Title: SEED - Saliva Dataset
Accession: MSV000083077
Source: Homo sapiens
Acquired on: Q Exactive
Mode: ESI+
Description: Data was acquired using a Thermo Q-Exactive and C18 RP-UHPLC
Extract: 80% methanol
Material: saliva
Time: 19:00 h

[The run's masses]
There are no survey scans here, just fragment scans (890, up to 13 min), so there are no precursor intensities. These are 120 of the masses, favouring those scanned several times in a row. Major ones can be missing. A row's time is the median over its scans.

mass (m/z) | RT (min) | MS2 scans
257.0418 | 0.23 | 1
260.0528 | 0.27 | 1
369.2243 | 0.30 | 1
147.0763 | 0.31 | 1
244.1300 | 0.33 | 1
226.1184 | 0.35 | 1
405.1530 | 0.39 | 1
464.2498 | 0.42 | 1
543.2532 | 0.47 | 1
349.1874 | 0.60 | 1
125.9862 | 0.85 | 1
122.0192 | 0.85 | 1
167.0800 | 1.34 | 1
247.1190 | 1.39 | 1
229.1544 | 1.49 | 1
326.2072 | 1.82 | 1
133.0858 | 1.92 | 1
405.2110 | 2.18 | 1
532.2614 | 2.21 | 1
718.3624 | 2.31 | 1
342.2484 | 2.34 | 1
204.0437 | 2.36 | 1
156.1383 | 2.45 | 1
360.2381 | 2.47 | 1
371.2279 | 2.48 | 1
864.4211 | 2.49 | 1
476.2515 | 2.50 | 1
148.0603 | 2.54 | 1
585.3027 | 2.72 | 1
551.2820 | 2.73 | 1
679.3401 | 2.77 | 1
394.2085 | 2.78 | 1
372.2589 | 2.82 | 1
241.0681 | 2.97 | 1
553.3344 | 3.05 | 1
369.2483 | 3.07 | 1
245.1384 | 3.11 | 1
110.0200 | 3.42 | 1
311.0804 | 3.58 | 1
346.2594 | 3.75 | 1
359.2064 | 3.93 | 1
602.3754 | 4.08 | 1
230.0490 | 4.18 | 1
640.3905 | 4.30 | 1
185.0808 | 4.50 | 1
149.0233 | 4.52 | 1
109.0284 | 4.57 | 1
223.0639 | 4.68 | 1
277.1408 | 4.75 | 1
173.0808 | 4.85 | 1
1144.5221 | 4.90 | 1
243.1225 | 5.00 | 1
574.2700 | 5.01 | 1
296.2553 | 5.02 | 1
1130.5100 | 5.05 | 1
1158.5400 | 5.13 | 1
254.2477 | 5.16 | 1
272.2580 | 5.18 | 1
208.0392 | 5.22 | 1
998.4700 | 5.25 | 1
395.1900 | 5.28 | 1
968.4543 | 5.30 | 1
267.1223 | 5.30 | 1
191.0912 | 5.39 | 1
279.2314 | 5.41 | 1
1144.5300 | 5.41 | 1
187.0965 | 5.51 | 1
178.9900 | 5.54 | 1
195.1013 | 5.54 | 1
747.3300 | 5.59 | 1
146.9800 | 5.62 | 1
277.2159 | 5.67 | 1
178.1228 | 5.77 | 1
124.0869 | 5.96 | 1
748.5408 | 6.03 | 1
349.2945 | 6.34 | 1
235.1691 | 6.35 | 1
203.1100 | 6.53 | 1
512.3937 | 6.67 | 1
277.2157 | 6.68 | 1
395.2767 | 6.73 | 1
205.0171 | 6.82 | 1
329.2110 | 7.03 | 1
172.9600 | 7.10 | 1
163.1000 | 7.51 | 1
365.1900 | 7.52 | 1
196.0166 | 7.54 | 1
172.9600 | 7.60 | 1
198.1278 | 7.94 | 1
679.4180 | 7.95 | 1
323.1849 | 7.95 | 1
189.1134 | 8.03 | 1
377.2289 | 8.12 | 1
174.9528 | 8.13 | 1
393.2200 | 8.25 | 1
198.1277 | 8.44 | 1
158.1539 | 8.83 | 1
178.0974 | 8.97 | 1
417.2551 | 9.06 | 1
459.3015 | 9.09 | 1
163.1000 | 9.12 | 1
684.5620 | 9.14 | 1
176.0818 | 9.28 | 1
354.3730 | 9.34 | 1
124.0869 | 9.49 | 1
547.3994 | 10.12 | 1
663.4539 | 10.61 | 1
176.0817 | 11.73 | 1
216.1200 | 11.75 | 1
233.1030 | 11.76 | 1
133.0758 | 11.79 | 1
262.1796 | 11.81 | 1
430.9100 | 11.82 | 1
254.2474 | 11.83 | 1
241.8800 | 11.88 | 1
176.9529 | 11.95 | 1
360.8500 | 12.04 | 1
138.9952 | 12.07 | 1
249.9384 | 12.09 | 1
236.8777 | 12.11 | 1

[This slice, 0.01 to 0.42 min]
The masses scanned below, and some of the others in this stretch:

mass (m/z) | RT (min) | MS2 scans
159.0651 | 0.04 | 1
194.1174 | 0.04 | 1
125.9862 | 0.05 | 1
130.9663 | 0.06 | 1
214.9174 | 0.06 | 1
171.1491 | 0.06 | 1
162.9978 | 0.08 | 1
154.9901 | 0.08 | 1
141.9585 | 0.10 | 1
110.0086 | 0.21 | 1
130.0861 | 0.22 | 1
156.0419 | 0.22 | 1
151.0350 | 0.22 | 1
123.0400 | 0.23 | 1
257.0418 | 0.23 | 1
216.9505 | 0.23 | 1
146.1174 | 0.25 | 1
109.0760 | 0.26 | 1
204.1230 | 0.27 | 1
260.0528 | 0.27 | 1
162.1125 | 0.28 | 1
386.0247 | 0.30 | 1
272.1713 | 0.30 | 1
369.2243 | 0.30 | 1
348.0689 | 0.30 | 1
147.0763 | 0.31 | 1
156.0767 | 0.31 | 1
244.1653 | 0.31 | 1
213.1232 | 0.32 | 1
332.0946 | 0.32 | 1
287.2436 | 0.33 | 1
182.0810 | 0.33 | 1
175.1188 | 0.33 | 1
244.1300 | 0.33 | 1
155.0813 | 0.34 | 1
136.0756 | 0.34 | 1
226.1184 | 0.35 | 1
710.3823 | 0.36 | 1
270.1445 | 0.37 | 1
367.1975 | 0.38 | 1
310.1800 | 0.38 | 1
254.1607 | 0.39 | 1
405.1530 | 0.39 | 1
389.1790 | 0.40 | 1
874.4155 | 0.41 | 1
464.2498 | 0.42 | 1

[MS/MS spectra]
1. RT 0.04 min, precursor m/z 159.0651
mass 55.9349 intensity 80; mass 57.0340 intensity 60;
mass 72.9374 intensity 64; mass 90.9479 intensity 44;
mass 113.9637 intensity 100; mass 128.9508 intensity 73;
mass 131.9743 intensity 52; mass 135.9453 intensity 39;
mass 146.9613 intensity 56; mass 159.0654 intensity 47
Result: Best ion formula, uncertain: C7H11O4+. This scan alone may not settle the call. Much of the strong signal is not assigned to this ion.

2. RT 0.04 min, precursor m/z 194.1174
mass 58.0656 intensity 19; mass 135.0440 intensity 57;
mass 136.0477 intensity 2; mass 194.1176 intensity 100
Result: Tentatively (4-carboxyphenyl)methyl-trimethylazanium, C[N+](C)(C)Cc1ccc(C(=O)O)cc1 (C11H16NO2, [M]+). Estimated probability 0.58.
Assigned peaks: 194.1176: precursor; 135.0440: C8H7O2+ (C3H9N lost); 58.0656: C3H8N+ (C8H8O2 lost)
Possible structures for C11H16NO2 [M]+ (probability): (4-carboxyphenyl)methyl-trimethylazanium, C[N+](C)(C)Cc1ccc(C(=O)O)cc1: 0.58; (3-carboxyphenyl)methyl-trimethylazanium, C[N+](C)(C)Cc1cccc(C(=O)O)c1: 0.06; something else: 0.36

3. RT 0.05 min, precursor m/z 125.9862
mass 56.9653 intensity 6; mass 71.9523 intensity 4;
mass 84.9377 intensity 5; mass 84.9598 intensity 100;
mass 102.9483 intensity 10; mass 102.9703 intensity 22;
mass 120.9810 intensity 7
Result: Probably not a sample metabolite as such: calcium adduct ion, CaC3H4NO2+. Estimated probability 0.65.

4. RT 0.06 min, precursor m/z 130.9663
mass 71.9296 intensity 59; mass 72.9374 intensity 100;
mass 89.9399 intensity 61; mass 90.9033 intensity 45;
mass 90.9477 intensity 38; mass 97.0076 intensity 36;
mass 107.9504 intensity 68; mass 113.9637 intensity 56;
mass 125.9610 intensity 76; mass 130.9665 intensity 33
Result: Probably not a sample metabolite as such: iron adduct ion, FeC2H5NO2+. Estimated probability 0.97.

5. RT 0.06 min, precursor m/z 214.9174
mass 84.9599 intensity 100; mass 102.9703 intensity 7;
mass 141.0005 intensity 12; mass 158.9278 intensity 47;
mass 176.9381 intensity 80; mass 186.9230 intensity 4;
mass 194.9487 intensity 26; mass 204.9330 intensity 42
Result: Reads as inorganic or metal-containing ion. Estimated probability 0.80.

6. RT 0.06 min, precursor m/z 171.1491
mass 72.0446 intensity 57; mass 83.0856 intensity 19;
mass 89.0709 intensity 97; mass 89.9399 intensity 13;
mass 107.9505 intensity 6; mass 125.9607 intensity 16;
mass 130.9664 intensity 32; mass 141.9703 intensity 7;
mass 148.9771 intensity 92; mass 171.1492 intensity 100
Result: Tentatively 3-Cyclohexyl-1,1-dimethylurea, CN(C)C(=O)NC1CCCCC1 (C9H18N2O, [M+H]+). Estimated probability 0.60.
Assigned peaks: 171.1492: precursor; 89.0709: C3H9N2O+ (C6H10 lost); 83.0856: C6H11+ (C3H8N2O lost); 72.0446: C3H6NO+ (C6H13N lost)
Possible structures for C9H18N2O [M+H]+ (probability): 3-Cyclohexyl-1,1-dimethylurea, CN(C)C(=O)NC1CCCCC1: 0.60; something else: 0.40

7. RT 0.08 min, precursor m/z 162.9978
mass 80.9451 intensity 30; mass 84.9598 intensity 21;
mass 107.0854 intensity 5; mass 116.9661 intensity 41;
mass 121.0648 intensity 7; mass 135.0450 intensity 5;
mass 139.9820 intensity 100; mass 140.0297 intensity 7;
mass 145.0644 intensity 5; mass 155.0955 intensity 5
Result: Reads as inorganic or metal-containing ion. Estimated probability 0.80.

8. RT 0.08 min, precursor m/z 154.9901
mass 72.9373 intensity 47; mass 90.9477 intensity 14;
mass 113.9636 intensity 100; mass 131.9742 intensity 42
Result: Reads as inorganic or metal-containing ion. Estimated probability 0.80.

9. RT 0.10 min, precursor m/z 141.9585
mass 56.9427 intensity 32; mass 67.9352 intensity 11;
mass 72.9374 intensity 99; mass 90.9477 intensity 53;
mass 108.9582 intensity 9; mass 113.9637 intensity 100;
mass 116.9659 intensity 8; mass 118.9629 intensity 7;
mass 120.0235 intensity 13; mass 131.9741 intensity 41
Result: Reads as inorganic or metal-containing ion. Estimated probability 0.80.

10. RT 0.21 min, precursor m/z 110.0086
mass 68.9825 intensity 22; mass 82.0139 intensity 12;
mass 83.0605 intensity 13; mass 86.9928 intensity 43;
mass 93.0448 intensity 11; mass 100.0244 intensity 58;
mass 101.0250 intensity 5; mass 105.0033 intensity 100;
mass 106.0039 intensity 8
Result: Probably not a sample metabolite as such: magnesium adduct ion, MgC3H4NO2+. Estimated probability 0.96.

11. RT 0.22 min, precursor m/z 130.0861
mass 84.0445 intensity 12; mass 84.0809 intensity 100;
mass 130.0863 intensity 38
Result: Ion formula C6H12NO2+; adduct and structure open. Estimated probability 1.00. Class: Carboxylic acids and derivatives.
Assigned peaks: 130.0863: precursor; 84.0809: C5H10N+ (CH2O2 lost); 84.0445: C4H6NO+ (C2H6O lost)

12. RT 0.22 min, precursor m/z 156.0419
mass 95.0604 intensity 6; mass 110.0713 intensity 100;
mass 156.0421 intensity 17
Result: Reads as inorganic or metal-containing ion. This scan alone may not settle the call. Estimated probability 0.78.

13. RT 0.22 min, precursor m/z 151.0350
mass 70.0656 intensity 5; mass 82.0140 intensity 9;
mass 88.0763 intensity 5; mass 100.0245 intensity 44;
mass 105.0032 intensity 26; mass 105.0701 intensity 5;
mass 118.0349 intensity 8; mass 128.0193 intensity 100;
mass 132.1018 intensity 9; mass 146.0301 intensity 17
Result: Probably not a sample metabolite as such: magnesium adduct ion, MgC5H7N2O2+. Estimated probability 0.79.

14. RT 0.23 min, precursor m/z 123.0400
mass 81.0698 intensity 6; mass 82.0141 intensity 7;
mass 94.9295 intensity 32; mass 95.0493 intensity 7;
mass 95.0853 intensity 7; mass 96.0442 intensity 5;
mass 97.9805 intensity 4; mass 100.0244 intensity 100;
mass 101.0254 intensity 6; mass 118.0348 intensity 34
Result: Probably not a sample metabolite as such: magnesium adduct ion, MgC4H7N2O+. Estimated probability 0.92.

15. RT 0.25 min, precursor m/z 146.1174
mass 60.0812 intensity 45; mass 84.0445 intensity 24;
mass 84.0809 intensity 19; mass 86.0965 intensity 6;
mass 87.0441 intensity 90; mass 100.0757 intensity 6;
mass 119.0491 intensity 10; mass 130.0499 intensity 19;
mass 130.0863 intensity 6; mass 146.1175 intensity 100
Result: Ion formula C7H16NO2+; adduct and structure open. Estimated probability 1.00.
Assigned peaks: 146.1175: precursor; 130.0863: C6H12NO2+ (CH4 lost); 100.0757: C5H10NO+ (C2H6O lost); 87.0441: C4H7O2+ (C3H9N lost); 86.0965: C5H12N+ (C2H4O2 lost); 84.0809: C5H10N+ (C2H6O2 lost); 84.0445: C4H6NO+; 60.0812: C3H10N+ (C4H6O2 lost)

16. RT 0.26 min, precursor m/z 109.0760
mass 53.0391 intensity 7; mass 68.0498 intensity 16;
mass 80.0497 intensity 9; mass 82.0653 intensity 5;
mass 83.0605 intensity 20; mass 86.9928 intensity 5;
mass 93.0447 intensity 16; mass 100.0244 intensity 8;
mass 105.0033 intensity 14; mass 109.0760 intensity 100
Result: Ion formula C6H9N2+; adduct and structure open. Estimated probability 1.00.
Assigned peaks: 109.0760: precursor; 93.0447: C5H5N2+ (CH4 lost); 83.0605: C4H7N2+ (C2H2 lost); 82.0653: C5H8N+ (HCN lost); 80.0497: C5H6N+ (CH3N lost); 68.0498: C4H6N+ (C2H3N lost); 53.0391: C4H5+ (C2H4N2 lost)

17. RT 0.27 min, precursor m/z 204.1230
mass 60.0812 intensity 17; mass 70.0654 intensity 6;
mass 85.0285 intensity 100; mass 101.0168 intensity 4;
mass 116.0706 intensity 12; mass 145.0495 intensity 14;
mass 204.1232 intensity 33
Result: Ion formula C9H18NO4+; adduct and structure open. Estimated probability 1.00. Class: Carboxylic acids and derivatives.
Assigned peaks: 204.1232: precursor; 145.0495: C6H9O4+ (C3H9N lost); 116.0706: C5H10NO2+ (C4H8O2 lost); 85.0285: C4H5O2+ (C5H13NO2 lost); 70.0654: C4H8N+ (C5H10O4 lost); 60.0812: C3H10N+ (C6H8O4 lost)

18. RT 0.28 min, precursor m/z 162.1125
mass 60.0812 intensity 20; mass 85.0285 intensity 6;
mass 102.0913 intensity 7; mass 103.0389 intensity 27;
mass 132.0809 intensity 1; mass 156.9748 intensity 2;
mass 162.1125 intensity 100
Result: Ion formula C7H16NO3+; adduct and structure open. Estimated probability 1.00.
Assigned peaks: 162.1125: precursor; 103.0389: C4H7O3+ (C3H9N lost); 102.0913: C5H12NO+ (C2H4O2 lost); 85.0285: C4H5O2+; 60.0812: C3H10N+ (C4H6O3 lost)

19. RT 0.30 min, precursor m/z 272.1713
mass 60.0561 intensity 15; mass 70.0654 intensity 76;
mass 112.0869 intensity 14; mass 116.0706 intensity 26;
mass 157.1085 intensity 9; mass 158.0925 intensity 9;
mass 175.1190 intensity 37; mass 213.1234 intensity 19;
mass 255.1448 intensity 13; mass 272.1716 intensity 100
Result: Likely formula C11H21N5O3 ([M+H]+, ion C11H22N5O3+). Estimated probability 0.97. Class: Carboxylic acids and derivatives.
Assigned peaks: 272.1716: precursor; 255.1448: C11H19N4O3+ (NH3 lost); 213.1234: C10H17N2O3+ (CH5N3 lost); 175.1190: C6H15N4O2+ (C5H7NO lost); 158.0925: C6H12N3O2+ (C5H10N2O lost); 157.1085: C6H13N4O+ (C5H9NO2 lost); 116.0706: C5H10NO2+ (C6H12N4O lost); 112.0869: C5H10N3+ (C6H12N2O3 lost); 70.0654: C4H8N+
Possible structures for C11H21N5O3 [M+H]+ (probability): NC(N)=NCCCC(N)C(=O)N1CCCC1C(=O)O: 0.40; Prolylarginine, N=C(N)NCCCC(NC(=O)C1CCCN1)C(=O)O: 0.07; something else: 0.53

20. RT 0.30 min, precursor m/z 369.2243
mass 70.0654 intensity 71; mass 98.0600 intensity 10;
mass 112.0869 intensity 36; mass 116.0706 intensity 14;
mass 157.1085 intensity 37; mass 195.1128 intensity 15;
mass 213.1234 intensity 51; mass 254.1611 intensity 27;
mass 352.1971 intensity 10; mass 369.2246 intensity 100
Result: Likely H-arg-pro-pro-oh sulfate salt, NC(N)=NCCCC(N)C(=O)N1CCCC1C(=O)N1CCCC1C(=O)O or a close isomer (C16H28N6O4, [M+H]+). Estimated probability 0.76. Class: Polypeptides.
Assigned peaks: 369.2246: precursor; 352.1971: C16H26N5O4+ (NH3 lost); 254.1611: C11H20N5O2+ (C5H9NO2 lost); 213.1234: C10H17N2O3+ (C6H12N4O lost); 195.1128: C10H15N2O2+ (C6H14N4O2 lost); 157.1085: C6H13N4O+; 116.0706: C5H10NO2+; 112.0869: C5H10N3+; 98.0600: C5H8NO+; 70.0654: C4H8N+

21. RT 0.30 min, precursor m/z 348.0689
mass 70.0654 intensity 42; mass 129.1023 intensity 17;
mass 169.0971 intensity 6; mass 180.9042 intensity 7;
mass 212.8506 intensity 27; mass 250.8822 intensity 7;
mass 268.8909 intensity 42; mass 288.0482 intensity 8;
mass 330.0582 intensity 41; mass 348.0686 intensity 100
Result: Best ion formula, uncertain: C14H15NNaO8+.

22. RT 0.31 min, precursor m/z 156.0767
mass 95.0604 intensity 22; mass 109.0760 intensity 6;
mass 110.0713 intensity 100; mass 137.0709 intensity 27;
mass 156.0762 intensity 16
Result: Likely histidine, NC(Cc1c[nH]cn1)C(=O)O (C6H9N3O2, [M+H]+). Estimated probability 0.83. Class: Carboxylic acids and derivatives.
Assigned peaks: 156.0762: precursor; 110.0713: C5H8N3+ histidine immonium; 95.0604: C5H7N2+ (CH3NO2 lost)
Possible structures for C6H9N3O2 [M+H]+ (probability): histidine, NC(Cc1c[nH]cn1)C(=O)O: 0.83; something else: 0.17

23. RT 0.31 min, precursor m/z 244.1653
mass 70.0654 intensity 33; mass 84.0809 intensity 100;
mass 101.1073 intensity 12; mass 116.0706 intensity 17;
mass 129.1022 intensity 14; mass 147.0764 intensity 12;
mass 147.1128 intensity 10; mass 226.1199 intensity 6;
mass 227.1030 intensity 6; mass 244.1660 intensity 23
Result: C11H21N3O3, [M+H]+: Lysylproline or an isomer (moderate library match). NCCCCC(N)C(=O)N1CCCC1C(=O)O. Belongs to Organic acids and derivatives / Carboxylic acids and derivatives.
Assigned peaks: 244.1660: precursor; 147.1128: C6H15N2O2+ (C5H7NO lost); 129.1022: C6H13N2O+ (C5H9NO2 lost); 116.0706: C5H10NO2+ (C6H12N2O lost); 101.1073: C5H13N2+ (C6H9NO3 lost); 84.0809: C5H10N+ (C6H12N2O3 lost); 70.0654: C4H8N+ (C7H14N2O3 lost)

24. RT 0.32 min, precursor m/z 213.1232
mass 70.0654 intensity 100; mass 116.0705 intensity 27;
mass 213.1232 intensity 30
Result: Likely Pro-Pro, O=C(O)C1CCCN1C(=O)C1CCCN1 or a close isomer (C10H16N2O3, [M+H]+). Estimated probability 0.74. Class: Carboxylic acids and derivatives.
Assigned peaks: 213.1232: precursor; 116.0705: C5H10NO2+ (C5H7NO lost); 70.0654: C4H8N+ (C6H9NO3 lost)

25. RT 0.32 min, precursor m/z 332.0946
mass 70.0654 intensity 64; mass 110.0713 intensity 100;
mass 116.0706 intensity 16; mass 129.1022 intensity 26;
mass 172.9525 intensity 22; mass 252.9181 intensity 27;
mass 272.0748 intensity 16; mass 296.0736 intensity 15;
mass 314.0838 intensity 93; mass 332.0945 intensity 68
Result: Likely formula C11H19NO9 ([M+Na]+, ion C11H19NNaO9+). Estimated probability 0.94.
Assigned peaks: 332.0945: precursor; 314.0838: C11H17NNaO8+ (H2O lost); 272.0748: C9H15NNaO7+ (C2H4O2 lost); 116.0706: C5H10NO2+; 70.0654: C4H8N+
Possible structures for C11H19NO9 [M+Na]+ (probability): N-acetylneuraminate, CC(=O)NC1C(O)CC(O)(C(=O)O)OC1C(O)C(O)CO: 0.25; CC(=O)N(O)C1C(O)CC(O)(C(=O)O)OC1CC(O)CO: 0.07; CC(=O)NC(O)(CC(=O)C(=O)O)CC(O)C(O)C(O)CO: 0.05; CC(=O)NC1C(O)CC(O)(C(=O)O)OC(C(O)CO)C1O: 0.05; something else: 0.58

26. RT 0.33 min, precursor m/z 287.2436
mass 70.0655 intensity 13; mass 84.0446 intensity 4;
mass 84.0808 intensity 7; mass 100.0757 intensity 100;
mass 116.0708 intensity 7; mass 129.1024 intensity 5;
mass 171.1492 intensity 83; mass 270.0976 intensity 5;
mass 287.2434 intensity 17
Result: Likely N1,N12-Diacetylspermine, CC(=O)NCCCNCCCCNCCCNC(C)=O (C14H30N4O2, [M+H]+). Estimated probability 0.72. Class: Carboximidic acids and derivatives.
Assigned peaks: 287.2434: precursor; 171.1492: C9H19N2O+ (*CCCCNCCCNC(C)=O); 129.1024: C6H13N2O+ (*CNCCCNC(C)=O); 116.0708: C5H10NO2+ (C9H21N3 lost); 100.0757: C5H10NO+ (*CCCNC(C)=O); 84.0808: C5H10N+; 84.0446: C4H6NO+; 70.0655: C4H8N+
Possible structures for C14H30N4O2 [M+H]+ (probability): N1,N12-Diacetylspermine, CC(=O)NCCCNCCCCNCCCNC(C)=O: 0.72; something else: 0.28

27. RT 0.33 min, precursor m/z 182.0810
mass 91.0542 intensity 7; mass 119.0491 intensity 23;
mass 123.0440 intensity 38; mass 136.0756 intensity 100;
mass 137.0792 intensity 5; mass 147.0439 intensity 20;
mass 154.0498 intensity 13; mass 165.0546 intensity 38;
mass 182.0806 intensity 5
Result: [M+H]+ of Tyrosine (C9H11NO3); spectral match. NC(Cc1ccc(O)cc1)C(=O)O. Class: Carboxylic acids and derivatives.
Assigned peaks: 182.0806: precursor; 165.0546: C9H9O3+ (NH3 lost); 147.0439: C9H7O2+ (H2O + NH3 lost); 136.0756: C8H10NO+ (CH2O2 lost); 123.0440: C7H7O2+ (C2H5NO lost); 119.0491: C8H7O+ (CH5NO2 lost); 91.0542: C7H7+ (C2H5NO3 lost)

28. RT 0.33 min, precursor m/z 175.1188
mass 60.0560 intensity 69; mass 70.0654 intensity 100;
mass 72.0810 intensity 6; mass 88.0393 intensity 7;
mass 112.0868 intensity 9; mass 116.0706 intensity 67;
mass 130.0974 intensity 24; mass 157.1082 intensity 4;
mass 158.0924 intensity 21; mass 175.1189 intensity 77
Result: Arginine, C6H14N4O2, [M+H]+, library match (level 2). SMILES N=C(N)NCCCC(N)C(=O)O A positional isomer or stereoisomer could give the same spectrum. Class: Organic acids and derivatives > Carboxylic acids and derivatives.
Assigned peaks: 175.1189: precursor; 158.0924: C6H12N3O2+ (NH3 lost); 157.1082: C6H13N4O+ (H2O lost); 130.0974: C5H12N3O+ (CH3NO lost); 116.0706: C5H10NO2+ (*CCCC(N)C(=O)O); 112.0868: C5H10N3+ (CH5NO2 lost); 72.0810: C4H10N+ (C2H5N3O2 lost); 70.0654: C4H8N+ (C2H7N3O2 lost)

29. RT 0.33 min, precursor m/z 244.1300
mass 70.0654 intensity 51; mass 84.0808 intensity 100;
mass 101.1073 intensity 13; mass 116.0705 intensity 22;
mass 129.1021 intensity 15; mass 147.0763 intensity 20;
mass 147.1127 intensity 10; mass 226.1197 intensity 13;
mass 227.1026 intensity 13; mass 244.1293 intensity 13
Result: Likely formula C10H17N3O4 ([M+H]+, ion C10H18N3O4+). Estimated probability 0.91. Class: Carboxylic acids and derivatives.
Assigned peaks: 244.1293: precursor; 227.1026: C10H15N2O4+ (NH3 lost); 226.1197: C10H16N3O3+ (H2O lost); 147.1127: C6H15N2O2+ (C4H3NO2 lost); 147.0763: C5H11N2O3+ (C5H7NO lost); 129.1021: C6H13N2O+ (C4H5NO3 lost); 116.0705: C5H10NO2+ (C5H8N2O2 lost); 101.1073: C5H13N2+ (C5H5NO4 lost); 84.0808: C5H10N+ (C5H8N2O4 lost); 70.0654: C4H8N+ (C6H10N2O4 lost)

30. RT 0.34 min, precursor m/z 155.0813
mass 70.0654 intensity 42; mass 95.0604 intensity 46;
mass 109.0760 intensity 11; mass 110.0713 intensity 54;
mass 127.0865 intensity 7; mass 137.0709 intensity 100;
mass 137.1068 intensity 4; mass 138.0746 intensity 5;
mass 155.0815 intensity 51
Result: Likely formula C7H10N2O2 ([M+H]+, ion C7H11N2O2+). Estimated probability 0.97.
Assigned peaks: 155.0815: precursor; 137.0709: C7H9N2O+ (H2O lost); 127.0865: C6H11N2O+ (CO lost); 109.0760: C6H9N2+ (CH2O2 lost); 95.0604: C5H7N2+ (C2H4O2 lost); 70.0654: C4H8N+ (C3H3NO2 lost)
Possible structures for C7H10N2O2 [M+H]+ (probability): 3-(1-methylimidazol-4-yl)propanoic acid, Cn1cnc(CCC(=O)O)c1: 0.13; something else: 0.87

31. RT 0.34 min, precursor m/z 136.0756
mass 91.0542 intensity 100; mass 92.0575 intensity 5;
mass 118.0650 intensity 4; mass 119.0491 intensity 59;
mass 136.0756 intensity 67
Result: Ion formula C8H10NO+; adduct and structure open. May be an in-source fragment. Estimated probability 1.00.
Assigned peaks: 136.0756: precursor; 119.0491: C8H7O+ (NH3 lost); 118.0650: C8H8N+ (H2O lost); 91.0542: C7H7+ (CH3NO lost)

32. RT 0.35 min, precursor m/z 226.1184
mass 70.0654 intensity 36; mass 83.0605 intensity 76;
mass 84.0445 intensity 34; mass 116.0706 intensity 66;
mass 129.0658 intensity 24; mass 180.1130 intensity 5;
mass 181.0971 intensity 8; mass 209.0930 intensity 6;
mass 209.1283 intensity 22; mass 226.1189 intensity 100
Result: Likely formula C10H15N3O3 ([M+H]+, ion C10H16N3O3+). Estimated probability 0.94. Class: Carboxylic acids and derivatives.
Assigned peaks: 226.1189: precursor; 209.0930: C10H13N2O3+ (NH3 lost); 181.0971: C9H13N2O2+ (CH3NO lost); 180.1130: C9H14N3O+ (CH2O2 lost); 129.0658: C5H9N2O2+ (C5H7NO lost); 116.0706: C5H10NO2+ (C5H6N2O lost); 84.0445: C4H6NO+ (C6H10N2O2 lost); 83.0605: C4H7N2+ (C6H9NO3 lost); 70.0654: C4H8N+ (C6H8N2O3 lost)
Possible structures for C10H15N3O3 [M+H]+ (probability): NC1=NC(C(=O)N2CCCC2C(=O)O)CC1 (in silico): 0.17; something else: 0.83

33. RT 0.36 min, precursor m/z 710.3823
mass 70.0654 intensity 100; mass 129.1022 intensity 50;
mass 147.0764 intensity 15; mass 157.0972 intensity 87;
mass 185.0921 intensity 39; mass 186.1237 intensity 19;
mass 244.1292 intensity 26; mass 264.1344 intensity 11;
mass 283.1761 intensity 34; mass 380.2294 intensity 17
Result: Likely formula C31H51N9O10 ([M+H]+, ion C31H52N9O10+). Estimated probability 0.98. Class: Polypeptides.
Assigned peaks: 264.1344: C13H18N3O3+; 244.1292: C10H18N3O4+; 186.1237: C8H16N3O2+; 185.0921: C8H13N2O3+; 157.0972: C7H13N2O2+; 147.0764: C5H11N2O3+; 129.1022: C6H13N2O+; 70.0654: C4H8N+
Possible structures for C31H51N9O10 [M+H]+ (probability): NCCCCC(NC(=O)CNC(=O)C1CCCN1C(=O)C1CCCN1C(=O)C(N)CO)C(=O)N1CCCC1C(=O)NC(CCC(N)=O)C(=O)O (in silico): 0.13; something else: 0.87

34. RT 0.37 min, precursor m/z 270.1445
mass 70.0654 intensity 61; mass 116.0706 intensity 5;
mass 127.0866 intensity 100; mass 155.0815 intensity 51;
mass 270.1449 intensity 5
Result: Ion formula C12H20N3O4+; adduct and structure open. Estimated probability 1.00. Class: Polypeptides.
Assigned peaks: 270.1449: precursor; 155.0815: C7H11N2O2+ (C5H9NO2 lost); 127.0866: C6H11N2O+ (C6H9NO3 lost); 116.0706: C5H10NO2+ (C7H10N2O2 lost); 70.0654: C4H8N+

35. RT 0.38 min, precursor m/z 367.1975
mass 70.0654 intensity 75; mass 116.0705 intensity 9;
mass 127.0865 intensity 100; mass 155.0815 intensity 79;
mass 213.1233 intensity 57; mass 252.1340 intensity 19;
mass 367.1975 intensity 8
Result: Tentatively NCC(=O)N1CCCC1C(=O)N1CCCC1C(=O)N1CCCC1C(=O)O or a related isomer (C17H26N4O5, [M+H]+). Estimated probability 0.65. Class: Polypeptides.
Assigned peaks: 367.1975: precursor; 252.1340: C12H18N3O3+ (C5H9NO2 lost); 213.1233: C10H17N2O3+ (C7H10N2O2 lost); 155.0815: C7H11N2O2+; 127.0865: C6H11N2O+; 116.0705: C5H10NO2+; 70.0654: C4H8N+

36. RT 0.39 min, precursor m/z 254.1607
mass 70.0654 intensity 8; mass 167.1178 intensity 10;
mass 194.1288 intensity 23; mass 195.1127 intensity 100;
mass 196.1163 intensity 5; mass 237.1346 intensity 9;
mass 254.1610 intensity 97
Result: Tentatively Verpacamide A, NC(N)=NCCCC1NC(=O)C2CCCN2C1=O or a related isomer (C11H19N5O2, [M+H]+). Estimated probability 0.60. Class: Carboxylic acids and derivatives.
Assigned peaks: 254.1610: precursor; 237.1346: C11H17N4O2+ (NH3 lost); 195.1127: C10H15N2O2+ (CH5N3 lost); 194.1288: C10H16N3O+ (CH4N2O lost); 167.1178: C9H15N2O+ (C2H5N3O lost); 70.0654: C4H8N+ (C7H12N4O2 lost)

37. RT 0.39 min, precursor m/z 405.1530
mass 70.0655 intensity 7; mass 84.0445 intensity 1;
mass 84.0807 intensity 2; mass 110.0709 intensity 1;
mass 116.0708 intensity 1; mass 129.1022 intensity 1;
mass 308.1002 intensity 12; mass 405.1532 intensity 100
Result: Appears at about the same time as scan 35, and together they fit one molecule, C17H26N4O5, as [M+H]+ there and [M+K]+ here. Tentatively NCC(=O)N1CCCC1C(=O)N1CCCC1C(=O)N1CCCC1C(=O)O or a related isomer (C17H26N4O5, [M+K]+). Estimated probability 0.55. Class: Polypeptides. This ion alone may not settle the call.
Assigned peaks: 405.1532: precursor; 308.1002: C12H19KN3O4+ (C5H7NO lost); 129.1022: C6H13N2O+; 116.0708: C5H10NO2+; 110.0709: C5H8N3+; 84.0807: C5H10N+; 84.0445: C4H6NO+; 70.0655: C4H8N+

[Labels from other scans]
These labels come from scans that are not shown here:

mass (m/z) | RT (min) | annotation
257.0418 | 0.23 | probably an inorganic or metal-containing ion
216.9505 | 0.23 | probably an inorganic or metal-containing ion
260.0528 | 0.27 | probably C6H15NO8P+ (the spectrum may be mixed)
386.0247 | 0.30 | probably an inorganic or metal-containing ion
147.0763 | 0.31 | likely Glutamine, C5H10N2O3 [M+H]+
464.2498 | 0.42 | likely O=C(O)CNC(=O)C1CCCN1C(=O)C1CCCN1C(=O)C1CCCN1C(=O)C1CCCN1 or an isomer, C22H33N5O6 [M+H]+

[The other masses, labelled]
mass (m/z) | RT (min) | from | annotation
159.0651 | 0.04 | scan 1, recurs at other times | tentatively C7H11O4+ (the spectrum may be mixed) (perhaps background, or a peak's tail)
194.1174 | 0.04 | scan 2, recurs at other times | tentatively (4-carboxyphenyl)methyl-trimethylazanium, C11H16NO2 [M]+, usually a lab contaminant (perhaps background, or a peak's tail)
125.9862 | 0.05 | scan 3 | probably a calcium adduct ion
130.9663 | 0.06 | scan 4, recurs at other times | probably an iron adduct ion (perhaps background, or a peak's tail)
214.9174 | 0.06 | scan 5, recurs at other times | probably an inorganic or metal-containing ion (perhaps background, or a peak's tail)
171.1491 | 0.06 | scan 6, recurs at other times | tentatively 3-Cyclohexyl-1,1-dimethylurea, C9H18N2O [M+H]+ (perhaps background, or a peak's tail)
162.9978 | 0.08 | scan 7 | probably an inorganic or metal-containing ion
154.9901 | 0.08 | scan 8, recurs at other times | probably an inorganic or metal-containing ion (perhaps background, or a peak's tail)
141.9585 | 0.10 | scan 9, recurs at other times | probably an inorganic or metal-containing ion (perhaps background, or a peak's tail)
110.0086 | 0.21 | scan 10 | probably a magnesium adduct ion
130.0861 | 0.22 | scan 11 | C6H12NO2+
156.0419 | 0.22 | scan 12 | probably an inorganic or metal-containing ion
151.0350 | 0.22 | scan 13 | probably a magnesium adduct ion
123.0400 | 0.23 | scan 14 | probably a magnesium adduct ion
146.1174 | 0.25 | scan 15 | C7H16NO2+
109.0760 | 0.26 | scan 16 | C6H9N2+
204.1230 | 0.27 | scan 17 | C9H18NO4+
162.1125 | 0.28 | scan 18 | C7H16NO3+
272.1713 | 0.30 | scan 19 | probably C11H21N5O3 [M+H]+
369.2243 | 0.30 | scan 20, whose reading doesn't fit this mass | unknown
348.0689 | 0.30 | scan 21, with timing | tentatively C14H15NNaO8+, though it may just be [M+K]+ of the molecule that gives 332.0946 (C11H19NO9)
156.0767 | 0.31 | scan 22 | likely histidine, C6H9N3O2 [M+H]+
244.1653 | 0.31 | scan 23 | tentatively Lysylproline or an isomer, C11H21N3O3 [M+H]+
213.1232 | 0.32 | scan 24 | likely Pro-Pro or an isomer, C10H16N2O3 [M+H]+
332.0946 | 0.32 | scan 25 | probably C11H19NO9 [M+Na]+
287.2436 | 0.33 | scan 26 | likely N1,N12-Diacetylspermine, C14H30N4O2 [M+H]+
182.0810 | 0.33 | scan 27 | putatively Tyrosine, C9H11NO3 [M+H]+
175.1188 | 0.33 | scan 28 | putatively Arginine, C6H14N4O2 [M+H]+
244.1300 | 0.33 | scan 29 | probably C10H17N3O4 [M+H]+
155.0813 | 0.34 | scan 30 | probably C7H10N2O2 [M+H]+
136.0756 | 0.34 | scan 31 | C8H10NO+
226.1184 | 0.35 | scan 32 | probably C10H15N3O3 [M+H]+
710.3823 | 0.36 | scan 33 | probably C31H51N9O10 [M+H]+
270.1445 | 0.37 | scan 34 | C12H20N3O4+
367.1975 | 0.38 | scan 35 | tentatively NCC(=O)N1CCCC1C(=O)N1CCCC1C(=O)N1CCCC1C(=O)O or an isomer, C17H26N4O5 [M+H]+
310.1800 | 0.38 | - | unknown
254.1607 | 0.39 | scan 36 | tentatively Verpacamide A or an isomer, C11H19N5O2 [M+H]+
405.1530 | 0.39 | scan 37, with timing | probably [M+K]+ of the molecule that gives 367.1975 (tentatively NCC(=O)N1CCCC1C(=O)N1CCCC1C(=O)N1CCCC1C(=O)O or an isomer)
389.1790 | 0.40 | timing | probably [M+Na]+ of the molecule that gives 367.1975 (tentatively NCC(=O)N1CCCC1C(=O)N1CCCC1C(=O)N1CCCC1C(=O)O or an isomer)
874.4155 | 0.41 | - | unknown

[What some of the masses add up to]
- At 0.38 min, 3 masses probably come from one molecule, tentatively NCC(=O)N1CCCC1C(=O)N1CCCC1C(=O)N1CCCC1C(=O)O or an isomer (C17H26N4O5): 367.1975 [M+H]+, 389.1790 [M+Na]+ and 405.1530 [M+K]+.